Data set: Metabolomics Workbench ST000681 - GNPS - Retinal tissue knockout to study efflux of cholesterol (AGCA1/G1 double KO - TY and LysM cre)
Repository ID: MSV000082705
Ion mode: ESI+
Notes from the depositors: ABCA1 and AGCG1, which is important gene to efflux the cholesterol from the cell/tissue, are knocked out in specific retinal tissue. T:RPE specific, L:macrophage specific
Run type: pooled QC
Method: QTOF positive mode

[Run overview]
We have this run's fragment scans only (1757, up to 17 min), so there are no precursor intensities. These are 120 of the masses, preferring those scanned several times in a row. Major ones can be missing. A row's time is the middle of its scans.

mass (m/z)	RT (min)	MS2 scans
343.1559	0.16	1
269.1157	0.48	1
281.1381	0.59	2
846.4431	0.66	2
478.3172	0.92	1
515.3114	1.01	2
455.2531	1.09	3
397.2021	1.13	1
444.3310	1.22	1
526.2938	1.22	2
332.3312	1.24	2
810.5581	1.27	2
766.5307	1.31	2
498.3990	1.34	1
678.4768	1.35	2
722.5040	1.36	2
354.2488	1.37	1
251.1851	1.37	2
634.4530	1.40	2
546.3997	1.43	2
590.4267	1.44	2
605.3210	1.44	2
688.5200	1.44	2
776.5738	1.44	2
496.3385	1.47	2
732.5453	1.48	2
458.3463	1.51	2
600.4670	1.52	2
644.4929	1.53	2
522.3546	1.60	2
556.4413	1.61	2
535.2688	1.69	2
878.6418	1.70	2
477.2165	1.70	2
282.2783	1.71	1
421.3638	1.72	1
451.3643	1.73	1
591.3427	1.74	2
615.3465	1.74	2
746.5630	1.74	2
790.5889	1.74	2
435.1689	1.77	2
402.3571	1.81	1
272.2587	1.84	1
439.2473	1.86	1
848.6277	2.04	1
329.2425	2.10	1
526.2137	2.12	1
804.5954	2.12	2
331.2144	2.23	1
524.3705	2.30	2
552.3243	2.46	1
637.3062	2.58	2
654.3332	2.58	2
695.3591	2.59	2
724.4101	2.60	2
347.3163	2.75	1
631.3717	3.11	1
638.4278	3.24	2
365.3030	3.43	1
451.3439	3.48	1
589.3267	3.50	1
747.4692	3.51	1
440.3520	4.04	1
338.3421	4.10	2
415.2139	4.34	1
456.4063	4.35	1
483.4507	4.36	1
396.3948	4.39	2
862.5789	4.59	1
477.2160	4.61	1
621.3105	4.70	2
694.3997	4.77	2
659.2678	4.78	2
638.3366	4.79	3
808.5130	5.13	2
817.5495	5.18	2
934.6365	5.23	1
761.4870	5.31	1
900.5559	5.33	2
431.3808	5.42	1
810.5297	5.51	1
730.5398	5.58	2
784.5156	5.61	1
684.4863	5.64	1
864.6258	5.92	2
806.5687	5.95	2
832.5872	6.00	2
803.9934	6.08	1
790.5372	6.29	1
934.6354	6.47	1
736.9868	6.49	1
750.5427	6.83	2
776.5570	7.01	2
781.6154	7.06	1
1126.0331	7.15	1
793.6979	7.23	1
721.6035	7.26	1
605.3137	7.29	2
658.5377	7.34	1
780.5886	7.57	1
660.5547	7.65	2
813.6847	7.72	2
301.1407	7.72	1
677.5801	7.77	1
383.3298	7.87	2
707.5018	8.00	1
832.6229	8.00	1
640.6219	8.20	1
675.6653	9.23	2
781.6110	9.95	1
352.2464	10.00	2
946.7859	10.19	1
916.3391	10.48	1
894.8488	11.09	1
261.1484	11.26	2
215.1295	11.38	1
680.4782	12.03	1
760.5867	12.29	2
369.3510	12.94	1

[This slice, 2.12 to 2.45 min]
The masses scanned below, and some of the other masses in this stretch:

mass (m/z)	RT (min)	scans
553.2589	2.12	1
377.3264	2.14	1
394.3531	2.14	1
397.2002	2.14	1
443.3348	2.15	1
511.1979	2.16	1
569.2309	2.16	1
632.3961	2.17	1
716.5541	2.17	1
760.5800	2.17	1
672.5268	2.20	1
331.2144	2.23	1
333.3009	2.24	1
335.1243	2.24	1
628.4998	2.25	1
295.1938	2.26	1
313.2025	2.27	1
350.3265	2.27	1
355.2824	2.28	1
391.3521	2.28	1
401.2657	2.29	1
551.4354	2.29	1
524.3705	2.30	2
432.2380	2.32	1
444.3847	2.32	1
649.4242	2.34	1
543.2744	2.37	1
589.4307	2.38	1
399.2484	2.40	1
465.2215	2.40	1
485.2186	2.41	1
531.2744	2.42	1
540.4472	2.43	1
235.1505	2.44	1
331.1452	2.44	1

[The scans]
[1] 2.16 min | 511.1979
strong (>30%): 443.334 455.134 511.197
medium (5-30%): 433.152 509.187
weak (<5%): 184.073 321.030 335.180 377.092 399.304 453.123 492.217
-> Losses from the precursor: C4H8 to 455.134, C6H6 to 433.152.

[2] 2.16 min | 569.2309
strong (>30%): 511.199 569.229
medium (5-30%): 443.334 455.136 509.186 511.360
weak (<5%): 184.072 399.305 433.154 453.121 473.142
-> Ion formula probably C33H38KO6+. This ion alone may not settle the call.

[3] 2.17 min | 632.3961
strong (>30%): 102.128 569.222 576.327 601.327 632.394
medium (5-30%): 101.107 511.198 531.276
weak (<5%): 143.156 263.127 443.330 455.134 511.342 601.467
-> Low-mass fragments fit 102.128 C6H16N+, 101.107 C5H13N2+.

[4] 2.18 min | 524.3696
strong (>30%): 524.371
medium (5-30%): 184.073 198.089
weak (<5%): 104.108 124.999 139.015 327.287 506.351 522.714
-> Composition C26H55NO7P+; not identified further. Estimated probability 1.00.
Assigned peaks: 139.015: C3H8O4P+; 184.073: C5H15NO4P+; 198.089: C6H17NO4P+; 327.287: C20H39O3+; 524.371: precursor

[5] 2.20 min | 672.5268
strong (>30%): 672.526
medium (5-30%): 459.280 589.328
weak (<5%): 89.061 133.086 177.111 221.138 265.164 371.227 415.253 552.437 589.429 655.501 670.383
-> Ion formula probably C34H74NO11+. Estimated probability 0.62.
Candidates for C34H70O11 [M+NH4]+, with the chance of each: CCCCCCCCCCCCCCOCCOCCOCCOCCOCCOCCOCCOCCOCCOCCO: 16%; CCCCCCCCCCCCC(C)OCCOCCOCCOCCOCCOCCOCCOCCOCCOCCO (in silico): 4%; not listed: 80%
Assigned peaks: 133.086: C6H13O3+; 177.111: C8H17O4+; 221.138: C10H21O5+; 415.253: C18H39O10+; 459.280: C20H43O11+; 655.501: C34H71O11+ (loss of NH3); 672.526: precursor

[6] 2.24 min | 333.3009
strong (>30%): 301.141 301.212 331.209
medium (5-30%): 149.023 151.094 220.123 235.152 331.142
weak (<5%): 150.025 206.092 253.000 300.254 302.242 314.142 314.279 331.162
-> Ion formula probably C19H41O4+. A better scan would help confirm this. Some main peaks are unassigned, so the spectrum may be mixed.

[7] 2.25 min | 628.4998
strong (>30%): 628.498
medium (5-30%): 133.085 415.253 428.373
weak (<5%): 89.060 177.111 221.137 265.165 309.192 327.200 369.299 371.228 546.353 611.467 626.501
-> Likely formula C32H66O10 ([M+NH4]+, ion C32H70NO10+). Estimated probability 0.89.
Candidates for C32H66O10 [M+NH4]+, with the chance of each: CCCCCCCCCCCCCCOCCOCCOCCOCCOCCOCCOCCOCCOCCO: 39%; CCCCCCCCCCCCC(C)OCCOCCOCCOCCOCCOCCOCCOCCOCCO (in silico): 4%; not listed: 57%
Assigned peaks: 89.060: C4H9O2+; 133.085: C6H13O3+; 177.111: C8H17O4+; 221.137: C10H21O5+; 371.228: C16H35O9+; 415.253: C18H39O10+; 628.498: precursor

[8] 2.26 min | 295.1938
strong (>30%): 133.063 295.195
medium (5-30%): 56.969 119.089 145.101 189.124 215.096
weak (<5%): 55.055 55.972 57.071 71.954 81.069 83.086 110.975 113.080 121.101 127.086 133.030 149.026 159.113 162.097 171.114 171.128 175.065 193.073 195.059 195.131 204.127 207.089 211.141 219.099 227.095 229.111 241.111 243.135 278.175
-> Ion formula probably C14H31O4S+.

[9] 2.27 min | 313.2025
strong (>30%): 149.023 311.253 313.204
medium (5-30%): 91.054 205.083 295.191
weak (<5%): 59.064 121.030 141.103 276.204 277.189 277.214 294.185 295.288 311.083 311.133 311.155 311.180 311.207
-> Losses from the precursor: H2O to 295.191. Low-mass fragments fit 91.054 C7H7+.

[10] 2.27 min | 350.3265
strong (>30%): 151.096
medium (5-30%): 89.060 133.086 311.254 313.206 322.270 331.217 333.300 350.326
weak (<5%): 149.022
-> Likely formula C19H40O4 ([M+NH4]+, ion C19H44NO4+). Estimated probability 0.96.
Candidates for C19H40O4 [M+NH4]+, with the chance of each: 2-[2-(2-tridecoxyethoxy)ethoxy]ethanol, CCCCCCCCCCCCCOCCOCCOCCO: 50%; not listed: 50%
Assigned peaks: 151.096: C6H15O4+; 333.300: C19H41O4+ (loss of NH3); 350.326: precursor

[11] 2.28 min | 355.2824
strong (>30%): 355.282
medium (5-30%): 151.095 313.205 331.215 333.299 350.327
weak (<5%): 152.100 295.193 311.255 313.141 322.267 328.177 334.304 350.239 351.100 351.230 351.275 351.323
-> Appears at about the same time as scan 10, and the two masses fit one molecule, C19H40O4, as [M+NH4]+ there and [M+Na]+ here. The ion is then C19H40NaO4+.

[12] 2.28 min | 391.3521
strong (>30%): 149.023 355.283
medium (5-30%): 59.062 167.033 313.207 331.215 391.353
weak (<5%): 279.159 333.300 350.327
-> Composition C21H47N2O4+; not identified further. This ion alone may not settle the call. Some main peaks are unassigned, so the spectrum may be mixed.

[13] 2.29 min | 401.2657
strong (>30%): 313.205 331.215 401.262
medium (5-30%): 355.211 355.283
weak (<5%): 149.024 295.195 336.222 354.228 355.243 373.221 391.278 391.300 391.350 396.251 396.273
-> Ion formula probably C23H38NaO4+. This ion alone may not settle the call. Some main peaks are unassigned, so the spectrum may be mixed.

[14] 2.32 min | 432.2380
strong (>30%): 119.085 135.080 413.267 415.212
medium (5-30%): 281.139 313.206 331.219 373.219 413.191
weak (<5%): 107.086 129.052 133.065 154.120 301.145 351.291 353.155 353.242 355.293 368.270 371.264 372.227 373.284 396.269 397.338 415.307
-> Ion formula probably C24H34NO6+. This spectrum alone may not be enough to confirm it. Estimated probability 0.69.
Assigned peaks: 119.085: C9H11+; 135.080: C9H11O+; 281.139: C15H21O5+; 415.212: C24H31O6+ (loss of NH3)

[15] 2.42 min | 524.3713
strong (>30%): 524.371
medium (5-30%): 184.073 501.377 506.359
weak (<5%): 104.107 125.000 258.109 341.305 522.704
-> lysophosphatidylcholine; LPC 18:0; C26H54NO7P; [M+H]+.
Assigned peaks: 104.107: C5H14NO+; 184.073: C5H15NO4P+; 341.305: C21H41O3+; 506.359: C26H53NO6P+ (loss of H2O); 524.371: precursor

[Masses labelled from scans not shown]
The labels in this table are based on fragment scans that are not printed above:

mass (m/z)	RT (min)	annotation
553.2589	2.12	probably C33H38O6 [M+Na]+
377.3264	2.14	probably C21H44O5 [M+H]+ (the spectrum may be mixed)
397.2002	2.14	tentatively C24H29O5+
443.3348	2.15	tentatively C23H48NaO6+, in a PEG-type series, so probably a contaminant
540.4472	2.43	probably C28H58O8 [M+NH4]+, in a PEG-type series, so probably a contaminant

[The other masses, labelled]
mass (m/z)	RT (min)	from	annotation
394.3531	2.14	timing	probably [M+NH4]+ of the molecule that gives 377.3264 (C21H44O5)
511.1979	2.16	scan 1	unknown
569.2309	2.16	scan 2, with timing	probably [M+K]+ of the molecule that gives 553.2589 (C33H38O6)
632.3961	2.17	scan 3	unknown
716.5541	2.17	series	likely an ethoxylated polymer, in a series 44.026 Da apart in neutral mass
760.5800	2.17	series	likely an ethoxylated polymer, in a series 44.026 Da apart in neutral mass
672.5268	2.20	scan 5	tentatively C34H74NO11+, in a PEG-type series, so probably a contaminant
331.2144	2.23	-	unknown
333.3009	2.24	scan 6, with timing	probably [M+H]+ of the molecule that gives 350.3265 (C19H40O4)
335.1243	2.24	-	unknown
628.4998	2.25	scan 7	probably C32H66O10 [M+NH4]+, in a PEG-type series, so probably a contaminant
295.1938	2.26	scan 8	tentatively C14H31O4S+
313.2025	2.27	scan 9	unknown
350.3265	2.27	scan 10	probably C19H40O4 [M+NH4]+
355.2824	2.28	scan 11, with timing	probably [M+Na]+ of the molecule that gives 350.3265 (C19H40O4)
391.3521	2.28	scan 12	probably C21H47N2O4+ (the spectrum may be mixed)
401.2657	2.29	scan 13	tentatively C23H38NaO4+ (the spectrum may be mixed)
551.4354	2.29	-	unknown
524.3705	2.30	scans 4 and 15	LPC 18:0, C26H54NO7P [M+H]+
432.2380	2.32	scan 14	tentatively C24H34NO6+
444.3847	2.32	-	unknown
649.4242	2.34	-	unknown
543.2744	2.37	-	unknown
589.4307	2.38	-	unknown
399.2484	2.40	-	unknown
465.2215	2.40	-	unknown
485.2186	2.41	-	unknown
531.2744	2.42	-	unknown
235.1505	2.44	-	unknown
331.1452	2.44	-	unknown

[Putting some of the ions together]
- At 2.12 min, 2 masses probably come from one molecule, C33H38O6: 553.2589 [M+Na]+ and 569.2309 [M+K]+.
- At 2.14 min, 2 masses probably come from one molecule, C21H44O5: 377.3264 [M+H]+ and 394.3531 [M+NH4]+.
- At 2.27 min, 3 masses probably come from one molecule, C19H40O4: 350.3265 [M+NH4]+, 333.3009 [M+H]+ and 355.2824 [M+Na]+.